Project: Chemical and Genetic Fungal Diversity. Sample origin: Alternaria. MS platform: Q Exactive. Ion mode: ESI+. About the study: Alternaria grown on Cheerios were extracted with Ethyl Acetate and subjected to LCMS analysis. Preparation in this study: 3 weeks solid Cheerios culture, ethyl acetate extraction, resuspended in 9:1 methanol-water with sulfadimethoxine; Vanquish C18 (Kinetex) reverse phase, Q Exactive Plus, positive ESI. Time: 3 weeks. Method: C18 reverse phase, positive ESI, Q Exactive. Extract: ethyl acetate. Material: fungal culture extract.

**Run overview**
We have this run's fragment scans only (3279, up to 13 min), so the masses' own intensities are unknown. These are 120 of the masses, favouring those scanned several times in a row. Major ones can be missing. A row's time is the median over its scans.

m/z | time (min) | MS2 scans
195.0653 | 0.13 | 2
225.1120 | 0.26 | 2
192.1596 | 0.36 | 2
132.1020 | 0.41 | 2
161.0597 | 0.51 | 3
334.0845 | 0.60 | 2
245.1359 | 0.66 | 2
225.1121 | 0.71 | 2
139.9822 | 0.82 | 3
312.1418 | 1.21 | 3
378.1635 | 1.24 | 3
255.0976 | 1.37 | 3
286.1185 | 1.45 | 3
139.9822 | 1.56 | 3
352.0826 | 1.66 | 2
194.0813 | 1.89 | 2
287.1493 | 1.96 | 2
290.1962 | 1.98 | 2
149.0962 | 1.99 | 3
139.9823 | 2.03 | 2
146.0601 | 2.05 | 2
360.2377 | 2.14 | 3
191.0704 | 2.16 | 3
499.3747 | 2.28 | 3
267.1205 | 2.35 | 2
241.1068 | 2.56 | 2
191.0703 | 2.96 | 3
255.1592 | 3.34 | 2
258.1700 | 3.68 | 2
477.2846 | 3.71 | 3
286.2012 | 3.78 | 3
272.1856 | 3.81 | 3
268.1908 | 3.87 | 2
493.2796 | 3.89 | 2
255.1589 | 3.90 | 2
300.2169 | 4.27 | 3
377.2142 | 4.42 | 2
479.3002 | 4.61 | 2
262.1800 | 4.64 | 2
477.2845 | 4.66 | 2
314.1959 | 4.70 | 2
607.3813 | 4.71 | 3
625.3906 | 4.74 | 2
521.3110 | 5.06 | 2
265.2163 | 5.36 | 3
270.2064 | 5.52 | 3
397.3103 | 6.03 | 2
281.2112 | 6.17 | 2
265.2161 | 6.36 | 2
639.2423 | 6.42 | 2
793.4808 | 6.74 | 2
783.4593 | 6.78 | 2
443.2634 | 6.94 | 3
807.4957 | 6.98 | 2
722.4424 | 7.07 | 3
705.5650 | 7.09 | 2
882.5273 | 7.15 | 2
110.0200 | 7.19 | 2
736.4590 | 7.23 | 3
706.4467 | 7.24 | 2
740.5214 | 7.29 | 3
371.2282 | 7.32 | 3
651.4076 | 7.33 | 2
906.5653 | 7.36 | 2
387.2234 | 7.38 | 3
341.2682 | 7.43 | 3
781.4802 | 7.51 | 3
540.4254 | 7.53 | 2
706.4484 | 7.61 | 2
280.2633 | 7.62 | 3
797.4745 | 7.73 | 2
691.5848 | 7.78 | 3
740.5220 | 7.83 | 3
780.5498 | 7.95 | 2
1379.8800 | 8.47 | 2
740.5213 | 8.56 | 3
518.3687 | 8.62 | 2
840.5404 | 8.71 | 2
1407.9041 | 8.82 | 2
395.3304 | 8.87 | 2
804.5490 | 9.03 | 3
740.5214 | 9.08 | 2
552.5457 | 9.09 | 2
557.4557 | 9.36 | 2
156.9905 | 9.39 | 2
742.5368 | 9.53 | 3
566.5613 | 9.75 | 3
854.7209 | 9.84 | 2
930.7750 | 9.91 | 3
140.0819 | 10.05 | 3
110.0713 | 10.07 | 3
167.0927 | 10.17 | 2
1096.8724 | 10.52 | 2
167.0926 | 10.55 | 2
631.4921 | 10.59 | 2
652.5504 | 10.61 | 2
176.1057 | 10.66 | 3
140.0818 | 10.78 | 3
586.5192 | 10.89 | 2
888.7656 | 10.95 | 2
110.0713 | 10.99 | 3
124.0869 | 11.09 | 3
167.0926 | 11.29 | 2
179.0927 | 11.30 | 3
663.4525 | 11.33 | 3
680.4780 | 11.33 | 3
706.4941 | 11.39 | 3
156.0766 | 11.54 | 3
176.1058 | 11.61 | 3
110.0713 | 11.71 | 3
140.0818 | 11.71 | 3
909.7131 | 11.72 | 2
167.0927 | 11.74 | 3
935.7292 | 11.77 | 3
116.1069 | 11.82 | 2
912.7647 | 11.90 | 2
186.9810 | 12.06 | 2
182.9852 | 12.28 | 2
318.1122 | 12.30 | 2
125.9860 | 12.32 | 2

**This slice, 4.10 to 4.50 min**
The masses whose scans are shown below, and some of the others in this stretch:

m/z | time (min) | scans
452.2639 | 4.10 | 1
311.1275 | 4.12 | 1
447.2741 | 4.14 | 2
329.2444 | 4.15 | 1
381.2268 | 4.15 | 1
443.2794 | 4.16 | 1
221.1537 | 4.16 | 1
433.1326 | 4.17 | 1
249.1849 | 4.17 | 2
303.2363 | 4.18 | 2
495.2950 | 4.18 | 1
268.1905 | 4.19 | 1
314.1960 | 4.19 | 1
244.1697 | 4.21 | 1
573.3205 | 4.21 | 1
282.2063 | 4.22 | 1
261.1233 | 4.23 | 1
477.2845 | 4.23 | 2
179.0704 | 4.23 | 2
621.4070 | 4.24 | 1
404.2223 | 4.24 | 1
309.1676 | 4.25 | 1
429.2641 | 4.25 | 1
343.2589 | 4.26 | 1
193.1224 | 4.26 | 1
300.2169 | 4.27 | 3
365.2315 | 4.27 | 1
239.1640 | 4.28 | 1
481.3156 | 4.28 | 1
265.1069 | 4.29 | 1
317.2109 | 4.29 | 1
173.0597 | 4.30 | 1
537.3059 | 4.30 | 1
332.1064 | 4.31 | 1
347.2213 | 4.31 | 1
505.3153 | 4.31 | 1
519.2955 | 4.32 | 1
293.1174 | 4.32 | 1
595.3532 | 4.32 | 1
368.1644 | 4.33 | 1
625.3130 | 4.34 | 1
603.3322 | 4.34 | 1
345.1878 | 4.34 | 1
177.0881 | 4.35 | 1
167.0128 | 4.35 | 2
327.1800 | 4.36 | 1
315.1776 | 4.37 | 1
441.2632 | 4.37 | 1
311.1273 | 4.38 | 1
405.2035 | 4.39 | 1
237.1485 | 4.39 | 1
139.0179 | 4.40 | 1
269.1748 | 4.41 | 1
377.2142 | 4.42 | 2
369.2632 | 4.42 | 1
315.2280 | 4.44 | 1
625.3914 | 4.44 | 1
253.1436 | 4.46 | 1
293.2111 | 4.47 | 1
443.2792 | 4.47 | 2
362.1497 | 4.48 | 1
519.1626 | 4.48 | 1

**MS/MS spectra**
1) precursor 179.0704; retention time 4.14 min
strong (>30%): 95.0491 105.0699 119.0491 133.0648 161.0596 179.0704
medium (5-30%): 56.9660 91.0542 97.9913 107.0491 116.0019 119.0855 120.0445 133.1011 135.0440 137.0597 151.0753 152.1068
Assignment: Likely formula C10H10O3 ([M+H]+, ion C10H11O3+).
Annotated peaks:
  179.0704 = C10H11O3+ precursor
  161.0596 = C10H9O2+
  151.0753 = C9H11O2+
  137.0597 = C8H9O2+
  135.0440 = C8H7O2+
  133.0648 = C9H9O+
  119.0491 = C8H7O+
  107.0491 = C7H7O+
  105.0699 = C8H9+
  95.0491 = C6H7O+
  91.0542 = C7H7+

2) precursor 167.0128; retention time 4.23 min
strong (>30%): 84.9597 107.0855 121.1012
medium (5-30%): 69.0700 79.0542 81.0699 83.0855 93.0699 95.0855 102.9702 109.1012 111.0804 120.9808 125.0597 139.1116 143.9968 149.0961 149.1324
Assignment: Likely calcium adduct ion: CaC5H7N2O2+. A better scan would help confirm this.

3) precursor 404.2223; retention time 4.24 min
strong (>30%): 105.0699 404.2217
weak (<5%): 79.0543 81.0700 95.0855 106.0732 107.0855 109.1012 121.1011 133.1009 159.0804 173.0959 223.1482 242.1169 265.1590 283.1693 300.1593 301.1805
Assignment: Best ion formula, uncertain: C26H30NO3+.
Annotated peaks:
  404.2217 = C26H30NO3+ precursor
  301.1805 = C19H25O3+
  300.1593 = C18H22NO3+
  283.1693 = C19H23O2+
  265.1590 = C19H21O+
  223.1482 = C17H19+
  159.0804 = C11H11O+
  105.0699 = C8H9+
  95.0855 = C7H11+

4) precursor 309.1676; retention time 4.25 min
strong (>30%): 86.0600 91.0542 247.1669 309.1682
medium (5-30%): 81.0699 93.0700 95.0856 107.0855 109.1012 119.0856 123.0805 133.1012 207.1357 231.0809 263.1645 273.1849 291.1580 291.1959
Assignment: Best ion formula, uncertain: C15H26NaO5+. Another ion of the same compound would help confirm this.
Annotated peaks:
  309.1682 = C15H26NaO5+ precursor
  247.1669 = C14H24NaO2+
  207.1357 = C11H20NaO2+
  133.1012 = C10H13+
  123.0805 = C8H11O+
  119.0856 = C9H11+
  109.1012 = C8H13+
  107.0855 = C8H11+
  95.0856 = C7H11+
  93.0700 = C7H9+
  91.0542 = C7H7+
  81.0699 = C6H9+

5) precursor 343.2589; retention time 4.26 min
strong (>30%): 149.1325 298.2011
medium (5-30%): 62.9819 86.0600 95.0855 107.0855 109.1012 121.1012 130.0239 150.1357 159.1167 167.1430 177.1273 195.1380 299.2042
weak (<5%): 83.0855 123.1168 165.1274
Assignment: Best ion formula, uncertain: C18H35N2O4+.
Annotated peaks:
  298.2011 = C16H28NO4+
  195.1380 = C12H19O2+
  177.1273 = C12H17O+
  167.1430 = C11H19O+
  159.1167 = C12H15+
  149.1325 = C11H17+
  109.1012 = C8H13+
  107.0855 = C8H11+
  95.0855 = C7H11+
  86.0600 = C4H8NO+

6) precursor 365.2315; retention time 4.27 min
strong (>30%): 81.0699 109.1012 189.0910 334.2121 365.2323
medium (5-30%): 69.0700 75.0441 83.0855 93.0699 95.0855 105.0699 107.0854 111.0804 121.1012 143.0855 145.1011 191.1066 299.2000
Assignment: Likely formula C21H32O5 ([M+H]+, ion C21H33O5+).
Annotated peaks:
  365.2323 = C21H33O5+ precursor
  299.2000 = C20H27O2+
  191.1066 = C12H15O2+
  189.0910 = C12H13O2+
  145.1011 = C11H13+
  143.0855 = C11H11+
  111.0804 = C7H11O+
  109.1012 = C8H13+
  107.0854 = C8H11+
  105.0699 = C8H9+
  95.0855 = C7H11+
  93.0699 = C7H9+
  83.0855 = C6H11+
  81.0699 = C6H9+
  75.0441 = C3H7O2+
  69.0700 = C5H9+

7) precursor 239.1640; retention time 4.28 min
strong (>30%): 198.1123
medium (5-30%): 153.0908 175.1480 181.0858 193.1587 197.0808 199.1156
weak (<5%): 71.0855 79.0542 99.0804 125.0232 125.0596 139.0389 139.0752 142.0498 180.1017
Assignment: Best ion formula, uncertain: C14H23O3+. Some main peaks are unassigned, so the spectrum may be mixed.

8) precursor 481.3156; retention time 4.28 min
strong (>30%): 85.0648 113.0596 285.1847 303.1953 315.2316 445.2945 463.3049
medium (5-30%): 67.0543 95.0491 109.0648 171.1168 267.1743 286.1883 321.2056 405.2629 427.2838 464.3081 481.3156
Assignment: Likely formula C27H44O7 ([M+H]+, ion C27H45O7+). Likely class: Steroids and steroid derivatives.
Annotated peaks:
  481.3156 = C27H45O7+ precursor
  463.3049 = C27H43O6+
  445.2945 = C27H41O5+
  427.2838 = C27H39O4+
  405.2629 = C24H37O5+
  321.2056 = C19H29O4+
  315.2316 = C21H31O2+
  303.1953 = C19H27O3+
  171.1168 = C13H15+
  113.0596 = C6H9O2+
  109.0648 = C7H9O+
  95.0491 = C6H7O+
  85.0648 = C5H9O+
  67.0543 = C5H7+

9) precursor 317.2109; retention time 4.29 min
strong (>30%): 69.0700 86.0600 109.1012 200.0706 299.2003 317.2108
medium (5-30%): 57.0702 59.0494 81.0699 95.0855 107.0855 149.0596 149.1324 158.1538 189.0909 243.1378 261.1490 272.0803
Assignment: Likely formula C20H28O3 ([M+H]+, ion C20H29O3+).
Candidates for C20H28O3 [M+H]+, with the chance of each:
  hydroxyretinoate, CC(C=CC1=C(C)C(O)CCC1(C)C)=CC=CC(C)=CC(=O)O, p=20%
  CC(C)=CCCC(C)C1CC(O)C(C)c2ccc(C(=O)O)cc21, p=9%
  CC1C2=CC(=O)OC2=CC2C1CC(O)C1C(C)(C)CCCC21C, p=5%
  something else, p=66%
Annotated peaks:
  317.2108 = C20H29O3+ precursor
  299.2003 = C20H27O2+
  261.1490 = C16H21O3+
  243.1378 = C16H19O2+
  189.0909 = C12H13O2+
  149.1324 = C11H17+
  149.0596 = C9H9O2+
  109.1012 = C8H13+
  107.0855 = C8H11+
  95.0855 = C7H11+
  81.0699 = C6H9+
  69.0700 = C5H9+
  59.0494 = C3H7O+
  57.0702 = C4H9+

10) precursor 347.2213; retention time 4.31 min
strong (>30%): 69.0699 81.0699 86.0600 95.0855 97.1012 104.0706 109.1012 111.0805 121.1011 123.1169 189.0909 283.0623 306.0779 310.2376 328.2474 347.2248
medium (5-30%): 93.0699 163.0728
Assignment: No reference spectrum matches. Formula: undetermined. Small ions: 123.1169 C9H15+, 111.0805 C7H11O+, 109.1012 C8H13+, 104.0706 C4H10NO2+, 97.1012 C7H13+, 95.0855 C7H11+, 93.0699 C7H9+, 86.0600 C4H8NO+, 81.0699 C6H9+, 69.0699 C5H9+.

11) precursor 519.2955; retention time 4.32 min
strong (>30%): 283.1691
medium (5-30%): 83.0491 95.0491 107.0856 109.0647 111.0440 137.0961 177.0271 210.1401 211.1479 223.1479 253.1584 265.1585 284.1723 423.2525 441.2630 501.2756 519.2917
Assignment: Composition C29H43O8+; not identified further. A better scan would help confirm this.
Annotated peaks:
  519.2917 = C29H43O8+ precursor
  441.2630 = C27H37O5+
  423.2525 = C27H35O4+
  283.1691 = C19H23O2+
  265.1585 = C19H21O+
  253.1584 = C18H21O+
  223.1479 = C17H19+
  211.1479 = C16H19+
  210.1401 = C16H18+•
  137.0961 = C9H13O+
  111.0440 = C6H7O2+
  109.0647 = C7H9O+
  107.0856 = C8H11+
  95.0491 = C6H7O+
  83.0491 = C5H7O+

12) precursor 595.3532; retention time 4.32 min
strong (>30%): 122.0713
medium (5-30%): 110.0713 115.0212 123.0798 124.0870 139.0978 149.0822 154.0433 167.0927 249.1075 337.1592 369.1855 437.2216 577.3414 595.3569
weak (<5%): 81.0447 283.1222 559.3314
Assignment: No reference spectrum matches. Formula: undetermined. Mass differences fit H2O to 577.3414. Small ions: 167.0927 C7H11N4O+, 149.0822 C7H9N4+, 139.0978 C6H11N4+, 124.0870 C6H10N3+, 122.0713 C6H8N3+, 110.0713 C5H8N3+.

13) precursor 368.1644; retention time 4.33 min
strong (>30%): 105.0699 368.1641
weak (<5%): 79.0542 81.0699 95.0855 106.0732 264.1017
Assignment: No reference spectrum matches. Candidate ion formulas, none certain: C25H22NO2+, score 0.88; C17H26N3O4S+, score 0.09. Under C25H22NO2+: peaks explained: 264.1017 C17H14NO2+, 105.0699 C8H9+.

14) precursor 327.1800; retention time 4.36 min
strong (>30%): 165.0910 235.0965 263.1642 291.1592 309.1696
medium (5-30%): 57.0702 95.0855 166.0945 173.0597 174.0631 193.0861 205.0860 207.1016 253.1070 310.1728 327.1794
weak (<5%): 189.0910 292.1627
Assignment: Composition C17H27O6+; not identified further.
Annotated peaks:
  327.1794 = C17H27O6+ precursor
  309.1696 = C17H25O5+
  291.1592 = C17H23O4+
  263.1642 = C16H23O3+
  253.1070 = C13H17O5+
  207.1016 = C12H15O3+
  193.0861 = C11H13O3+
  173.0597 = C11H9O2+
  165.0910 = C10H13O2+
  95.0855 = C7H11+
  57.0702 = C4H9+

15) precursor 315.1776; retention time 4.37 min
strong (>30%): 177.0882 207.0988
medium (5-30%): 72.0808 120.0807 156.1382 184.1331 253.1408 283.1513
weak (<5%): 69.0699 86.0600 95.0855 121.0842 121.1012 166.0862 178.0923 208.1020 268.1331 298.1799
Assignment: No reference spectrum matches. Formula: undetermined. Small ions: 156.1382 C9H18NO+, 120.0807 C8H10N+, 72.0808 C4H10N+. Often a marker: 120.0807 (phenylalanine immonium); isomers are possible.

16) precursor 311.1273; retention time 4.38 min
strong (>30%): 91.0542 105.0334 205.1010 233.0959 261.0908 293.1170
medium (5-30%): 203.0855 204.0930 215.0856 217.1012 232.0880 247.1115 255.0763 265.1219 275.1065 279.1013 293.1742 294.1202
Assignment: Composition C19H19O4+; not identified further.
Annotated peaks:
  293.1170 = C19H17O3+
  279.1013 = C18H15O3+
  275.1065 = C19H15O2+
  265.1219 = C18H17O2+
  261.0908 = C18H13O2+
  247.1115 = C18H15O+
  233.0959 = C17H13O+
  232.0880 = C17H12O+•
  217.1012 = C17H13+
  215.0856 = C17H11+
  205.1010 = C16H13+
  204.0930 = C16H12+•
  203.0855 = C16H11+
  105.0334 = C7H5O+
  91.0542 = C7H7+

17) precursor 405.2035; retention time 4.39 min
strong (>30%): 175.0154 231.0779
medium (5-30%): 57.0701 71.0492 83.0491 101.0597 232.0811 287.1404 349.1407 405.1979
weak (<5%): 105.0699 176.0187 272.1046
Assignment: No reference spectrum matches. Candidate ion formulas, none certain: C24H30NaO4+, score 0.26. Small ions: 101.0597 C5H9O2+, 83.0491 C5H7O+, 71.0492 C4H7O+, 57.0701 C4H9+.

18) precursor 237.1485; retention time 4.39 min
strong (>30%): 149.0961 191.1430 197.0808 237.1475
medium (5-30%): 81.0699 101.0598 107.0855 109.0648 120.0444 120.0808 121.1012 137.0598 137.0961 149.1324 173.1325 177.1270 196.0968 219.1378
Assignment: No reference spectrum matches. Formula: undetermined. Mass differences fit H2O to 219.1378, CH2O2 to 191.1430, C2H4O2 to 177.1270, CH2O2 + H2O to 173.1325. Small ions: 173.1325 C13H17+, 149.1324 C11H17+, 149.0961 C10H13O+, 137.0961 C9H13O+, 137.0598 C8H9O2+, 109.0648 C7H9O+, 107.0855 C8H11+, 101.0598 C5H9O2+, 81.0699 C6H9+.

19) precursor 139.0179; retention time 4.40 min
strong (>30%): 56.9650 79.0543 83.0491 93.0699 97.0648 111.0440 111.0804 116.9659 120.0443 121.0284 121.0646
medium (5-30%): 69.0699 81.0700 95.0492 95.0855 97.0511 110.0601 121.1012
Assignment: Likely calcium adduct ion: CaC4H7N2O+. A better scan would help confirm this.

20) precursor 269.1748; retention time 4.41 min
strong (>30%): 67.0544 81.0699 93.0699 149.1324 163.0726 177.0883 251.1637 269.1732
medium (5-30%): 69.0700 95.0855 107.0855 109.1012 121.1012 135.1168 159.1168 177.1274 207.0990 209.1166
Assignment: Best ion formula, uncertain: C15H25O4+.
Annotated peaks:
  269.1732 = C15H25O4+ precursor
  251.1637 = C15H23O3+
  209.1166 = C12H17O3+
  177.1274 = C12H17O+
  159.1168 = C12H15+
  149.1324 = C11H17+
  135.1168 = C10H15+
  109.1012 = C8H13+
  107.0855 = C8H11+
  95.0855 = C7H11+
  93.0699 = C7H9+
  81.0699 = C6H9+
  69.0700 = C5H9+
  67.0544 = C5H7+

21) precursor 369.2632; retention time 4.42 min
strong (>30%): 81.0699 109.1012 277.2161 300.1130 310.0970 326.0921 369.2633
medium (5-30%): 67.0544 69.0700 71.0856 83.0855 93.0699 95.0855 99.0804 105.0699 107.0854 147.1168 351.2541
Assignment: Best ion formula, uncertain: C21H37O5+.
Annotated peaks:
  369.2633 = C21H37O5+ precursor
  351.2541 = C21H35O4+
  277.2161 = C18H29O2+
  147.1168 = C11H15+
  109.1012 = C8H13+
  107.0854 = C8H11+
  105.0699 = C8H9+
  99.0804 = C6H11O+
  95.0855 = C7H11+
  93.0699 = C7H9+
  83.0855 = C6H11+
  81.0699 = C6H9+
  71.0856 = C5H11+
  69.0700 = C5H9+
  67.0544 = C5H7+

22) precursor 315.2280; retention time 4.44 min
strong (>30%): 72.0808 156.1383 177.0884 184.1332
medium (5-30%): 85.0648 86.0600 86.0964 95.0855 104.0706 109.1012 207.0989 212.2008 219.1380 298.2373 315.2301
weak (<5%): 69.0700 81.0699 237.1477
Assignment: Best ion formula, uncertain: C16H31N2O4+. Another ion of the same compound would help confirm this.
Annotated peaks:
  315.2301 = C16H31N2O4+ precursor
  237.1477 = C14H21O3+
  219.1380 = C14H19O2+
  212.2008 = C13H26NO+
  184.1332 = C10H18NO2+
  156.1383 = C9H18NO+
  109.1012 = C8H13+
  104.0706 = C4H10NO2+
  95.0855 = C7H11+
  86.0964 = C5H12N+
  86.0600 = C4H8NO+
  85.0648 = C5H9O+
  81.0699 = C6H9+
  72.0808 = C4H10N+
  69.0700 = C5H9+

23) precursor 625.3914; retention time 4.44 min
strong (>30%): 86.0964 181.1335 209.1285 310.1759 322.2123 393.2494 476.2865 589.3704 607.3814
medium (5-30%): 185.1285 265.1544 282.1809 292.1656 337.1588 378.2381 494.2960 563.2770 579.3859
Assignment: Likely formula C30H52N6O8 ([M+H]+, ion C30H53N6O8+).
Annotated peaks:
  607.3814 = C30H51N6O7+
  589.3704 = C30H49N6O6+
  579.3859 = C29H51N6O6+
  494.2960 = C24H40N5O6+
  476.2865 = C24H38N5O5+
  378.2381 = C20H32N3O4+
  337.1588 = C25H21O+
  322.2123 = C17H28N3O3+
  310.1759 = C15H24N3O4+
  292.1656 = C15H22N3O3+
  282.1809 = C14H24N3O3+
  265.1544 = C14H21N2O3+
  209.1285 = C11H17N2O2+
  185.1285 = C9H17N2O2+
  181.1335 = C10H17N2O+
  86.0964 = C5H12N+

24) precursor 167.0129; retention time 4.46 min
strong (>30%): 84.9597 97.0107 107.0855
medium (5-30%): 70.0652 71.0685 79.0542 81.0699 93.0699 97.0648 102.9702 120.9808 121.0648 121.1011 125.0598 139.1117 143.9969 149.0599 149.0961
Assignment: Reads as inorganic or metal-containing ion. A better scan would help confirm this.

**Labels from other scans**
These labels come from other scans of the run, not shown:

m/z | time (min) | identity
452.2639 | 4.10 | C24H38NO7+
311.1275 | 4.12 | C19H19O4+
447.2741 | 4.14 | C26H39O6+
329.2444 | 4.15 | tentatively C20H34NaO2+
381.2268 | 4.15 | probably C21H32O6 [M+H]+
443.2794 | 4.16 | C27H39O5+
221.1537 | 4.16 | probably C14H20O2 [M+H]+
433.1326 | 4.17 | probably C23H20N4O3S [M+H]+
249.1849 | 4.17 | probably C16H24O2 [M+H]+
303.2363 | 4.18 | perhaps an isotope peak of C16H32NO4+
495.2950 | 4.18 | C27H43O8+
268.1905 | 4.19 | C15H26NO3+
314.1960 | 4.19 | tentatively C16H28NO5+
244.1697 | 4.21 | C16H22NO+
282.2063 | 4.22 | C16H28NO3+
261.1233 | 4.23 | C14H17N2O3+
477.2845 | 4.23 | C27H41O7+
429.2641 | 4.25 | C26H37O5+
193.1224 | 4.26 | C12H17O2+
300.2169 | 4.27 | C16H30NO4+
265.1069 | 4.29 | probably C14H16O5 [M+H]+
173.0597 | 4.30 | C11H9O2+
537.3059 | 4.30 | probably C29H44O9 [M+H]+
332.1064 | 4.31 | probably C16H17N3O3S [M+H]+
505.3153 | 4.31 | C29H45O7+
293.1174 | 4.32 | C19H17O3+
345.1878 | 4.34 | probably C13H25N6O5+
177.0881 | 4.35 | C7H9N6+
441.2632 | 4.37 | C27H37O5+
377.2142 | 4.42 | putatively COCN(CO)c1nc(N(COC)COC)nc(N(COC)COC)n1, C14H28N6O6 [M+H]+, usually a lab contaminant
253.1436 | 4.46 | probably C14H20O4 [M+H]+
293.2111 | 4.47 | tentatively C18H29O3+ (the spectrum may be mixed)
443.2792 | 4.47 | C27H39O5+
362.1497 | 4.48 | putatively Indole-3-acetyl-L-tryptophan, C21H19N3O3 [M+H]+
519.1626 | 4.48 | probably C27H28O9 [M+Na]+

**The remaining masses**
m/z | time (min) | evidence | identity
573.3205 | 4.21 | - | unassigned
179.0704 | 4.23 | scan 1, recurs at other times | probably C10H10O3 [M+H]+ (perhaps background, or a peak's tail)
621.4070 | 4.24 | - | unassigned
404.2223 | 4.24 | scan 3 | tentatively C26H30NO3+
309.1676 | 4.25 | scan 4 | tentatively C15H26NaO5+
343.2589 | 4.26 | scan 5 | tentatively C18H35N2O4+
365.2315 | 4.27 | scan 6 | probably C21H32O5 [M+H]+
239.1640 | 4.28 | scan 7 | tentatively C14H23O3+ (the spectrum may be mixed)
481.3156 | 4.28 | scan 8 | probably C27H44O7 [M+H]+
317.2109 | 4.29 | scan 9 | probably C20H28O3 [M+H]+
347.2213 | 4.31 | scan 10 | unassigned
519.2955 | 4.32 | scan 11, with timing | probably [M+H-H2O]+ of the molecule that gives 537.3059 (C29H44O9)
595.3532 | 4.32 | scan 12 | unassigned
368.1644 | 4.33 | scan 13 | unassigned
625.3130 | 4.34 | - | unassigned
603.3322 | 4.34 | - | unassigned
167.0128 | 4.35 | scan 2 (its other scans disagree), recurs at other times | probably a calcium adduct ion (perhaps background, or a peak's tail)
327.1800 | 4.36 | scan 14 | C17H27O6+
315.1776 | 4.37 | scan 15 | unassigned
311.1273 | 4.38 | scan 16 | C19H19O4+
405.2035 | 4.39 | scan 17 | unassigned
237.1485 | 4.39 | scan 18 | unassigned
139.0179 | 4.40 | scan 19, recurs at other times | probably a calcium adduct ion (perhaps background, or a peak's tail)
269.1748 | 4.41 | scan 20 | tentatively C15H25O4+
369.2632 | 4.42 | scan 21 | tentatively C21H37O5+
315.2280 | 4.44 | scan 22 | tentatively C16H31N2O4+
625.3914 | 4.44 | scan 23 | probably C30H52N6O8 [M+H]+

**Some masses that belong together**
- At 4.30 min, 2 masses probably come from one molecule, C29H44O9: 537.3059 [M+H]+ and 519.2955 [M+H-H2O]+.